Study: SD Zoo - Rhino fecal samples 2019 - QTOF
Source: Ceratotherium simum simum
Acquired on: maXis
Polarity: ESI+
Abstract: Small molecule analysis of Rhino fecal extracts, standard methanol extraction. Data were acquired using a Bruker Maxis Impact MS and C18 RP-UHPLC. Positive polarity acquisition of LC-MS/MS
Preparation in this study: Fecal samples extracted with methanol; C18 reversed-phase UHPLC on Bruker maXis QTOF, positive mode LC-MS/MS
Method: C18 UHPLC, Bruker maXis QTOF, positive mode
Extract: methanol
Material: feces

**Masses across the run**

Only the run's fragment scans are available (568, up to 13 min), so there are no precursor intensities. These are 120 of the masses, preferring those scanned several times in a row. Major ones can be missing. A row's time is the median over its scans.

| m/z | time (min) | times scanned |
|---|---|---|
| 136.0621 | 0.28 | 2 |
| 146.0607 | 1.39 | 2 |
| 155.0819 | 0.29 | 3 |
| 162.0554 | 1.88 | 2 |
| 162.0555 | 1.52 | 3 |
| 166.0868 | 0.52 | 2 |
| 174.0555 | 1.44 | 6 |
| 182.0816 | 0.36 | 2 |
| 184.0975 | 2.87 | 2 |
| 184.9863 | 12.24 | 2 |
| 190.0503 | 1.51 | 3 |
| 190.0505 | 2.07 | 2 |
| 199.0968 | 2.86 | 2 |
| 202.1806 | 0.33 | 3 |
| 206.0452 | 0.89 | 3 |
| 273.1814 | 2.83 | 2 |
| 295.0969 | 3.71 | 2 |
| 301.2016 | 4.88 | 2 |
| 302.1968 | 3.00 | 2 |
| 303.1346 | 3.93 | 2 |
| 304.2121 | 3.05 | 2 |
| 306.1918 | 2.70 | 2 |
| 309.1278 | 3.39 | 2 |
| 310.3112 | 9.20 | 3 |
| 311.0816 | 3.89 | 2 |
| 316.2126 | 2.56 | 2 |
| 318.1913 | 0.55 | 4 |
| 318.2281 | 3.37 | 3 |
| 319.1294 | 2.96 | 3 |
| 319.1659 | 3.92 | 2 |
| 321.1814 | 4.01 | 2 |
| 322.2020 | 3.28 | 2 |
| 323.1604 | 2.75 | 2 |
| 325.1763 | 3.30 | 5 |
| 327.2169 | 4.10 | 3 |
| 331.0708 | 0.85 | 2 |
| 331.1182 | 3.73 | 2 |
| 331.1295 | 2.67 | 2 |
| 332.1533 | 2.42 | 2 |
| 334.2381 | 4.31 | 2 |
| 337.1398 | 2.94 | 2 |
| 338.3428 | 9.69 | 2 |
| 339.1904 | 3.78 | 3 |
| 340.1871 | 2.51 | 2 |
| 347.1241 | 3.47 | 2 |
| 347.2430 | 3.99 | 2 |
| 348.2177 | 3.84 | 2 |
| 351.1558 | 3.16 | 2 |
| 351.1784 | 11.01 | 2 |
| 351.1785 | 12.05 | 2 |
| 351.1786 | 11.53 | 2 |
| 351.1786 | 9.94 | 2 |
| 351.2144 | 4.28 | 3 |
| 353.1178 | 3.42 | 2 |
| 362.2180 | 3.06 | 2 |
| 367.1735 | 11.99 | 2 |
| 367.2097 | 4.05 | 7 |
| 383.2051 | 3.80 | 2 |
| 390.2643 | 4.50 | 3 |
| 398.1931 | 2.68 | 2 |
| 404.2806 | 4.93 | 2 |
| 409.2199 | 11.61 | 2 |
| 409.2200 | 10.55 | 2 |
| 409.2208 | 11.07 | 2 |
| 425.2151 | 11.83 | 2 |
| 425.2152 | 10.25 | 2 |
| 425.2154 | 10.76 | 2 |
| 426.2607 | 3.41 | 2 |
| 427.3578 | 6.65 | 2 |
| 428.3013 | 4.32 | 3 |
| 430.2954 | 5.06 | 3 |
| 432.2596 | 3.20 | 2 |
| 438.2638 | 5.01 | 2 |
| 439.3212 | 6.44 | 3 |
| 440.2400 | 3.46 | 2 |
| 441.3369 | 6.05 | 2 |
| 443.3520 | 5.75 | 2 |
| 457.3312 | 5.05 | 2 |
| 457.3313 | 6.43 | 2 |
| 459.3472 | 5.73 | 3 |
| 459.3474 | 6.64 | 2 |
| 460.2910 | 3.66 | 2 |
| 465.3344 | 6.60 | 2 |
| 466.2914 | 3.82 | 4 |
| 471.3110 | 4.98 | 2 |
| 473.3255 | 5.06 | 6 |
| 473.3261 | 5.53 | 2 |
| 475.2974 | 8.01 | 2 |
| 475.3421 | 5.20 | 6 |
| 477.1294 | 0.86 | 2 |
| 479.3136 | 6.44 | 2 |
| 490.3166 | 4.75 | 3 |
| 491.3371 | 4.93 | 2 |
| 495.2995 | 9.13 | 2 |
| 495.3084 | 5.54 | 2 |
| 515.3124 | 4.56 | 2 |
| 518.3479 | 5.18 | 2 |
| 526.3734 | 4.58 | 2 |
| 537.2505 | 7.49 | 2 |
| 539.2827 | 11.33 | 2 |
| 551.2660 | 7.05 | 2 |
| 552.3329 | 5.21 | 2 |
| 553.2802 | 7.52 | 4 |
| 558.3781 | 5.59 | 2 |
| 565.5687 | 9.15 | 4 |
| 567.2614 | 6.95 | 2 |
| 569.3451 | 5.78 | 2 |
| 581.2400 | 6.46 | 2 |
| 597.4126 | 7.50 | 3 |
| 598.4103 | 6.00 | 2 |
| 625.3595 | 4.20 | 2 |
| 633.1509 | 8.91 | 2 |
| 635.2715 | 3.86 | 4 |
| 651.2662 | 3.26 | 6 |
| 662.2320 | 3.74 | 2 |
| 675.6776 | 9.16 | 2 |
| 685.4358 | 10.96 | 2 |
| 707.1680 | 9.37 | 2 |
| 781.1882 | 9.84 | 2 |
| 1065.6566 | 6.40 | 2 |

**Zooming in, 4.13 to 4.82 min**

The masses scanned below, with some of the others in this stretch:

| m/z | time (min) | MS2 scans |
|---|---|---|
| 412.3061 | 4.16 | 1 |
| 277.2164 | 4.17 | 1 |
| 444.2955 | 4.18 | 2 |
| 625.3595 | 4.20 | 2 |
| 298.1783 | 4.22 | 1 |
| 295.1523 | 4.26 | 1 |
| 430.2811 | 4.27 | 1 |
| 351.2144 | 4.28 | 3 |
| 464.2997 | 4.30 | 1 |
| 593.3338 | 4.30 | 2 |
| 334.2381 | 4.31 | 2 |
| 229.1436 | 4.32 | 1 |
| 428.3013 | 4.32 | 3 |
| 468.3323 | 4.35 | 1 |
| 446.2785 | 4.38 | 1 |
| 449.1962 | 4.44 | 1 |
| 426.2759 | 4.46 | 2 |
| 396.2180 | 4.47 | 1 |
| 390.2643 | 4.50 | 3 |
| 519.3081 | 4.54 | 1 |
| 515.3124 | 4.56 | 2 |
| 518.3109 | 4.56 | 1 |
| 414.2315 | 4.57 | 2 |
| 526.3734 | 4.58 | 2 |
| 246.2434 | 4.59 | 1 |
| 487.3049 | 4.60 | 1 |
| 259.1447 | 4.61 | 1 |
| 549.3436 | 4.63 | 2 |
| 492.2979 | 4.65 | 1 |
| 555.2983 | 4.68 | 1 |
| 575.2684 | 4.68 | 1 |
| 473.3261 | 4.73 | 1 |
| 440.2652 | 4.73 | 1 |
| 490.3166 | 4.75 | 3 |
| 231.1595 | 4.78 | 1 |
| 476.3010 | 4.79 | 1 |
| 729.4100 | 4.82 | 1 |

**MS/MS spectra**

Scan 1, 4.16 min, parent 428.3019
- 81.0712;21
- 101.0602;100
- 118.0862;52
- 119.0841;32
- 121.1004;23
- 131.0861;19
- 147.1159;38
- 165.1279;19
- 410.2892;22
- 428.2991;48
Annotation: Tentative composition C23H42NO6+.

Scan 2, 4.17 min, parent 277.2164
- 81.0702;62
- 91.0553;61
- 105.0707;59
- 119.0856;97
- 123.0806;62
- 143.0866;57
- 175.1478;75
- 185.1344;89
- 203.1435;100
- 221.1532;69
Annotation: Ion formula C18H29O2+; adduct and structure open.

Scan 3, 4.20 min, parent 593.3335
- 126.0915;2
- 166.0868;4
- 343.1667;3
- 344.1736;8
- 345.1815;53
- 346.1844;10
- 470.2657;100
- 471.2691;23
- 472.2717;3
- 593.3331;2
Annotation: C33H45N4O6+; most likely C33H44N4O6 as [M+H]+. No structure assigned. Class: Tetrapyrroles and derivatives.
Chance of each structure for C33H44N4O6 [M+H]+:
- Urobilinogen, CCC1=C(C)C(Cc2[nH]c(Cc3[nH]c(CC4NC(=O)C(C)=C4CC)c(C)c3CCC(=O)O)c(CCC(=O)O)c2C)NC1=O: 49%
- CCC1=C(C)C(Cc2[nH]c(Cc3[nH]c(CC4NC(=O)C(CC)=C4C)c(C)c3CCC(=O)O)c(CCC(=O)O)c2C)NC1=O: 3%
- CCC=C(C)C(Cc1[nH]c(C=C2N=C(CC3NC(=O)C(C)=C3CC)C(C)=C2CCC(=O)O)c(CCC(=O)O)c1C)NC=O: 3%
- not listed: 45%

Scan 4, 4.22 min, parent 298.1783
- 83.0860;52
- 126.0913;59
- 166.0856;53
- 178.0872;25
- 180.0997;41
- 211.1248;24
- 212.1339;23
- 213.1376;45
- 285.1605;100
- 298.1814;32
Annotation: Small ions: 83.0860 C6H11+. No confident formula. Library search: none.

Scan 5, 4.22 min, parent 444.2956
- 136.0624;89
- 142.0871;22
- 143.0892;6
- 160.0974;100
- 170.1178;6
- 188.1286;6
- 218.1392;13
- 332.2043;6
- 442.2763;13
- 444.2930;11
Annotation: Tentative composition C23H42NO7+. This scan alone may not settle the call.

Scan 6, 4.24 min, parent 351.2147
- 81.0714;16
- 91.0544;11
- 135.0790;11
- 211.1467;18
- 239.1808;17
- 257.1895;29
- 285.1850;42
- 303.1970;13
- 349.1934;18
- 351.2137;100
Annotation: Small ions: 91.0544 C7H7+. No confident formula. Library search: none.

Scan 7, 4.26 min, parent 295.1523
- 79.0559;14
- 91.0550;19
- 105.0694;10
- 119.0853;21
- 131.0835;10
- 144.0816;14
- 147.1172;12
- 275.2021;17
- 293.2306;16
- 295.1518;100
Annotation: Tentative composition C14H24NaO5+.

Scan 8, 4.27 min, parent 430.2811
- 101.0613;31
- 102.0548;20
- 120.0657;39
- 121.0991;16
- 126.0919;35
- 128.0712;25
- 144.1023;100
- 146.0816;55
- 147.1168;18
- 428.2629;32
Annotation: Tentative composition C22H40NO7+.

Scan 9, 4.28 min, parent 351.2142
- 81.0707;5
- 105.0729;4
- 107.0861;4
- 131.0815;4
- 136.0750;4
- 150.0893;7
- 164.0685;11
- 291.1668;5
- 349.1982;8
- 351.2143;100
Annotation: Small ions: 131.0815 C5H11N2O2+, 107.0861 C8H11+, 81.0707 C6H9+. No confident formula. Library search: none.

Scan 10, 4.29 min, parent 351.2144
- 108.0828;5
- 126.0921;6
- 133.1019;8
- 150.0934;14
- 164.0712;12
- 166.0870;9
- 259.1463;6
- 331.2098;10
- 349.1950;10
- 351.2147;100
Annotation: Losses from the precursor: HF to 331.2098. Small ions: 133.1019 C10H13+, 126.0921 C7H12NO+. No confident formula. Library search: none.

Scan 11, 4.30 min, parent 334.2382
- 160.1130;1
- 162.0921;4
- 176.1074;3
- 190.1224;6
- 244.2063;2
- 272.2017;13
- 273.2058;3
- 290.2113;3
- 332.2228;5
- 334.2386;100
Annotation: C20H32NO3+; most likely C20H31NO3 as [M+H]+. No structure assigned.

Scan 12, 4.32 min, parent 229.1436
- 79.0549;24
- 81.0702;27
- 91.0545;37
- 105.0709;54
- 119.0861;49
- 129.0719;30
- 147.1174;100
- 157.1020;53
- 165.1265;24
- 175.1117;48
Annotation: Losses from the precursor: 3 H2O to 175.1117, CH2O2 + H2O to 165.1265. Likely the lipid FA 12:2;O2 (C12H20O4, [M+H]+).

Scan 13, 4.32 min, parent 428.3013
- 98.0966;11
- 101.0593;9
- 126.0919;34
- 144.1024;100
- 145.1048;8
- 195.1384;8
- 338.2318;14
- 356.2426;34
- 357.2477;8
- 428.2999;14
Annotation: Tentative composition C23H42NO6+.

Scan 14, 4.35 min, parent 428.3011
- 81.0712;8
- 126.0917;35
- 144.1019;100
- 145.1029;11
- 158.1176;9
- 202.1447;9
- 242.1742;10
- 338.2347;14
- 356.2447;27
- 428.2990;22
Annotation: Tentative composition C23H42NO6+.

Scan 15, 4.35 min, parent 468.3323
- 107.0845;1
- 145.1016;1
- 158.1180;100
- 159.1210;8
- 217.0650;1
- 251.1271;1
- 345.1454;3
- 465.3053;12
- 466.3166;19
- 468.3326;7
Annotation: Small ions: 158.1180 C8H16NO2+. Formula candidates: C26H46NO6+, score 0.55. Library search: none.

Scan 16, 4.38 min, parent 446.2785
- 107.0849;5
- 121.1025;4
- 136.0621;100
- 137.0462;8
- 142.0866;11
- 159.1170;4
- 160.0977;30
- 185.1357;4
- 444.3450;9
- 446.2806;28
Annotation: Small ions: 160.0977 C7H14NO3+, 137.0462 C5H5N4O+, 136.0621 C5H6N5+. No confident formula. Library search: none.

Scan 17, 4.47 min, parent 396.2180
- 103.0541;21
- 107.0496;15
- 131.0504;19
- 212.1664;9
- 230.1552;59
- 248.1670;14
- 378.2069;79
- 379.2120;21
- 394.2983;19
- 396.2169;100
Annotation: Tentative composition C24H30NO4+.

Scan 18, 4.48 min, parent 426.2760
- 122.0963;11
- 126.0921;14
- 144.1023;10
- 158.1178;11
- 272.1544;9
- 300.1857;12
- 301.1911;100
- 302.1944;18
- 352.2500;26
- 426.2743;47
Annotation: Small ions: 126.0921 C7H12NO+, 122.0963 C8H12N+. No confident formula. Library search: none.

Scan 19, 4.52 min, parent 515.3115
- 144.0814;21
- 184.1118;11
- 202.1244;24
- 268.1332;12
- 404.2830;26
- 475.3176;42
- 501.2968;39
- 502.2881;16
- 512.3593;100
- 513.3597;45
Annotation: Small ions: 144.0814 C10H10N+. No confident formula. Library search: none.

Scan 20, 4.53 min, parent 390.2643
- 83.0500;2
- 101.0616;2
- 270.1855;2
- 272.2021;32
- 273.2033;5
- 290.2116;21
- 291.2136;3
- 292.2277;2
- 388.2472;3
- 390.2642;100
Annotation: Ion formula C23H36NO4+; adduct and structure open.

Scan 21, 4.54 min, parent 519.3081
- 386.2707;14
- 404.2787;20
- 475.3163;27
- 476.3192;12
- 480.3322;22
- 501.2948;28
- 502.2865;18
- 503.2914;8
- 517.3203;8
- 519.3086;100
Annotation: No confident formula. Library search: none.

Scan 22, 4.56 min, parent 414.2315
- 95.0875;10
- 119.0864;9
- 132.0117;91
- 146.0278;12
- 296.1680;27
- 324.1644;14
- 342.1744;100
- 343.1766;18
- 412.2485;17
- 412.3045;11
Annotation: C21H36NO5S+; most likely C21H35NO5S as [M+H]+. No structure assigned.

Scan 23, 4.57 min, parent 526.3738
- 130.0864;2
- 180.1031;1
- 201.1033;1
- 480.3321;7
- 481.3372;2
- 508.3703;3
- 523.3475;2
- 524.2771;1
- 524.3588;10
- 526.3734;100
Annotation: Losses from the precursor: C2H6O to 480.3321. No confident formula. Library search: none.

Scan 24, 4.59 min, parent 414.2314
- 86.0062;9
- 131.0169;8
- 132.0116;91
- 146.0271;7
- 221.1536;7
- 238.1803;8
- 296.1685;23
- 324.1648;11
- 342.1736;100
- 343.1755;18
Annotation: C21H36NO5S+; most likely C21H35NO5S as [M+H]+. No structure assigned.

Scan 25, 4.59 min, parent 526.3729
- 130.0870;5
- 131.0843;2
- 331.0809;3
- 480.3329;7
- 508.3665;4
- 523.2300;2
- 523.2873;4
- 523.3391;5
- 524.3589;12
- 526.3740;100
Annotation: Losses from the precursor: C2H6O to 480.3329. Small ions: 130.0870 C6H12NO2+. No confident formula. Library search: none.

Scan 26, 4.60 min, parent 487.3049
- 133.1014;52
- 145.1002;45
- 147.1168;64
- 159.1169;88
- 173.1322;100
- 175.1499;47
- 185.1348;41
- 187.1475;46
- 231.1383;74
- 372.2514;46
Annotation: Tentative composition C29H43O6+.

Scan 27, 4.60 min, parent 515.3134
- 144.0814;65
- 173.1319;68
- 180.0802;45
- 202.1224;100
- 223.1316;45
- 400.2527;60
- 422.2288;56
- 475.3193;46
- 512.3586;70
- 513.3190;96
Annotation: Tentative composition C29H43N2O6+.

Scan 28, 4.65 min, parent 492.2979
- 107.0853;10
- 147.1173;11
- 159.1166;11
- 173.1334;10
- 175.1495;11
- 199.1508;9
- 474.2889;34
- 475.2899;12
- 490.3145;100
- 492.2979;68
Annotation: Losses from the precursor: H2O to 474.2889. Tentative composition C27H42NO7+.

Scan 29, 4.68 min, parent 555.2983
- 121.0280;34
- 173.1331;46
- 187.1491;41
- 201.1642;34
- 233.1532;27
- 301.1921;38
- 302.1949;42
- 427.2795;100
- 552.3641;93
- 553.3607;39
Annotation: Small ions: 173.1331 C13H17+. No confident formula. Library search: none.

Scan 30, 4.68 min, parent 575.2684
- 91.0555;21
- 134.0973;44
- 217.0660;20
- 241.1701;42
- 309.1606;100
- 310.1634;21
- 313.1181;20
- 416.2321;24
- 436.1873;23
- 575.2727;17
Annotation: [M+H]+ of C32H38N4O4S, probably CC1(C)SC(C(NC(=O)Cc2ccccc2)C(=O)N(CCNCc2ccccc2)Cc2ccccc2)NC1C(=O)O. Class: Carboxylic acids and derivatives.
Chance of each structure for C32H38N4O4S [M+H]+:
- CC1(C)SC(C(NC(=O)Cc2ccccc2)C(=O)N(CCNCc2ccccc2)Cc2ccccc2)NC1C(=O)O: 70%
- not listed: 30%

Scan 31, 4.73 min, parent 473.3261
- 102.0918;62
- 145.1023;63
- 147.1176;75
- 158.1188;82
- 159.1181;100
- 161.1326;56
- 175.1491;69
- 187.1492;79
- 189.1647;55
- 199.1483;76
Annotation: C29H45O5+; most likely C29H44O5 as [M+H]+. No structure assigned.

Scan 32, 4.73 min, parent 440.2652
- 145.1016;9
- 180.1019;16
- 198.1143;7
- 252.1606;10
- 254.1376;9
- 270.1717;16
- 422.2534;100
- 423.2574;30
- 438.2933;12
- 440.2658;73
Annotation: Tentative composition C23H38NO7+.

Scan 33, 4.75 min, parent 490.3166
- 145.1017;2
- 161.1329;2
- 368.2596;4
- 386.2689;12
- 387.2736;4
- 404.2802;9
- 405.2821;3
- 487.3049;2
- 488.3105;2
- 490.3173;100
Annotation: Tentative composition C28H44NO6+. This scan alone may not settle the call.

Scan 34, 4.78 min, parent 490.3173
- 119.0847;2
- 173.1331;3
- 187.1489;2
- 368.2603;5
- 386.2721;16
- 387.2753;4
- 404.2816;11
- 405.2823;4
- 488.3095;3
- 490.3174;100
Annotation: Tentative composition C28H44NO6+. This scan alone may not settle the call.

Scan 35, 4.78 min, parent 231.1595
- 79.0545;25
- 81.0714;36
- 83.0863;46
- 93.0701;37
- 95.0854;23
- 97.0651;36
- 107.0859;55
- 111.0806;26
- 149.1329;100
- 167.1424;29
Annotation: C12H23O4+; most likely C12H22O4 as [M+H]+. No structure assigned. Class: Fatty Acyls.

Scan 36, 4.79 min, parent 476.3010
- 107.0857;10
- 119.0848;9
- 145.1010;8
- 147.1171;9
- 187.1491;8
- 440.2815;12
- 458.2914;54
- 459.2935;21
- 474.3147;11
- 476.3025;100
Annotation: Ion formula C27H42NO6+; adduct and structure open.
Chance of each structure for C27H41NO6 [M+H]+:
- CCC(CO)N=CC12CCC(O)CC1(O)CCC1C2CCC2(C)C(C3=CC(=O)OC3)CCC12O: 20%
- CC(C)(CO)N=CC12CCC(O)CC1(O)CCC1C2CCC2(C)C(C3=CC(=O)OC3)CCC12O: 12%
- not listed: 68%

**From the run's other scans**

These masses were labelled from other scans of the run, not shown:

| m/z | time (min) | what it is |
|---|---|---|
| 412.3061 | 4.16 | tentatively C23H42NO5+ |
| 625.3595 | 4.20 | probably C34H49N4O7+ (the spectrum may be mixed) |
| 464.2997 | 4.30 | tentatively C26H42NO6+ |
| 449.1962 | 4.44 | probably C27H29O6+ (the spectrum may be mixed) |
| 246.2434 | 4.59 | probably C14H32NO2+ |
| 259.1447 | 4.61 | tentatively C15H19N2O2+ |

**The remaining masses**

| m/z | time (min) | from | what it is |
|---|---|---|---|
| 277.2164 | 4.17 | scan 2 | C18H29O2+ |
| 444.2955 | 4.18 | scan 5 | tentatively C23H42NO7+ |
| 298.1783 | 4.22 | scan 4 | unknown |
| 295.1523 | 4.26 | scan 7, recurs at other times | tentatively C14H24NaO5+ (perhaps background, or a peak's tail) |
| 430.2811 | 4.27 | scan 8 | tentatively C22H40NO7+ |
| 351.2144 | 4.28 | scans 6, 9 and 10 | unknown |
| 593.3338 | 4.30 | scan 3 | probably C33H44N4O6 [M+H]+ |
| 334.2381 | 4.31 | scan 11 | probably C20H31NO3 [M+H]+ |
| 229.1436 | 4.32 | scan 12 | likely FA 12:2;O2, C12H20O4 [M+H]+ |
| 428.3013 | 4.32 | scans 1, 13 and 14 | tentatively C23H42NO6+ |
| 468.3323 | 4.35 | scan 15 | unknown |
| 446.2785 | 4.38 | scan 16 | unknown |
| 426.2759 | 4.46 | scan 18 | unknown |
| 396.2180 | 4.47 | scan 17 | tentatively C24H30NO4+ |
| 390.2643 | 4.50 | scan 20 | C23H36NO4+ |
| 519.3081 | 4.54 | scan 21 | unknown |
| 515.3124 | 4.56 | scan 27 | tentatively C29H43N2O6+ |
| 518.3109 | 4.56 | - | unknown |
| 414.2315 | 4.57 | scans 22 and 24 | probably C21H35NO5S [M+H]+ |
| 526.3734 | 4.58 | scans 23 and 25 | unknown |
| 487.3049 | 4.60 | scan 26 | tentatively C29H43O6+ |
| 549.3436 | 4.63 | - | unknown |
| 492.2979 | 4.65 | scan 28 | tentatively C27H42NO7+ |
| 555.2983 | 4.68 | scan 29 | unknown |
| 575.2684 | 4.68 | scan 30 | likely CC1(C)SC(C(NC(=O)Cc2ccccc2)C(=O)N(CCNCc2ccccc2)Cc2ccccc2)NC1C(=O)O, C32H38N4O4S [M+H]+ |
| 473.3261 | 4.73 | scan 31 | probably C29H44O5 [M+H]+ |
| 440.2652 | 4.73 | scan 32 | tentatively C23H38NO7+ |
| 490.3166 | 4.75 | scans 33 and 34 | tentatively C28H44NO6+ |
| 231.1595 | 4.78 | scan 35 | probably C12H22O4 [M+H]+ |
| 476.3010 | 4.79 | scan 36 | C27H42NO6+ |
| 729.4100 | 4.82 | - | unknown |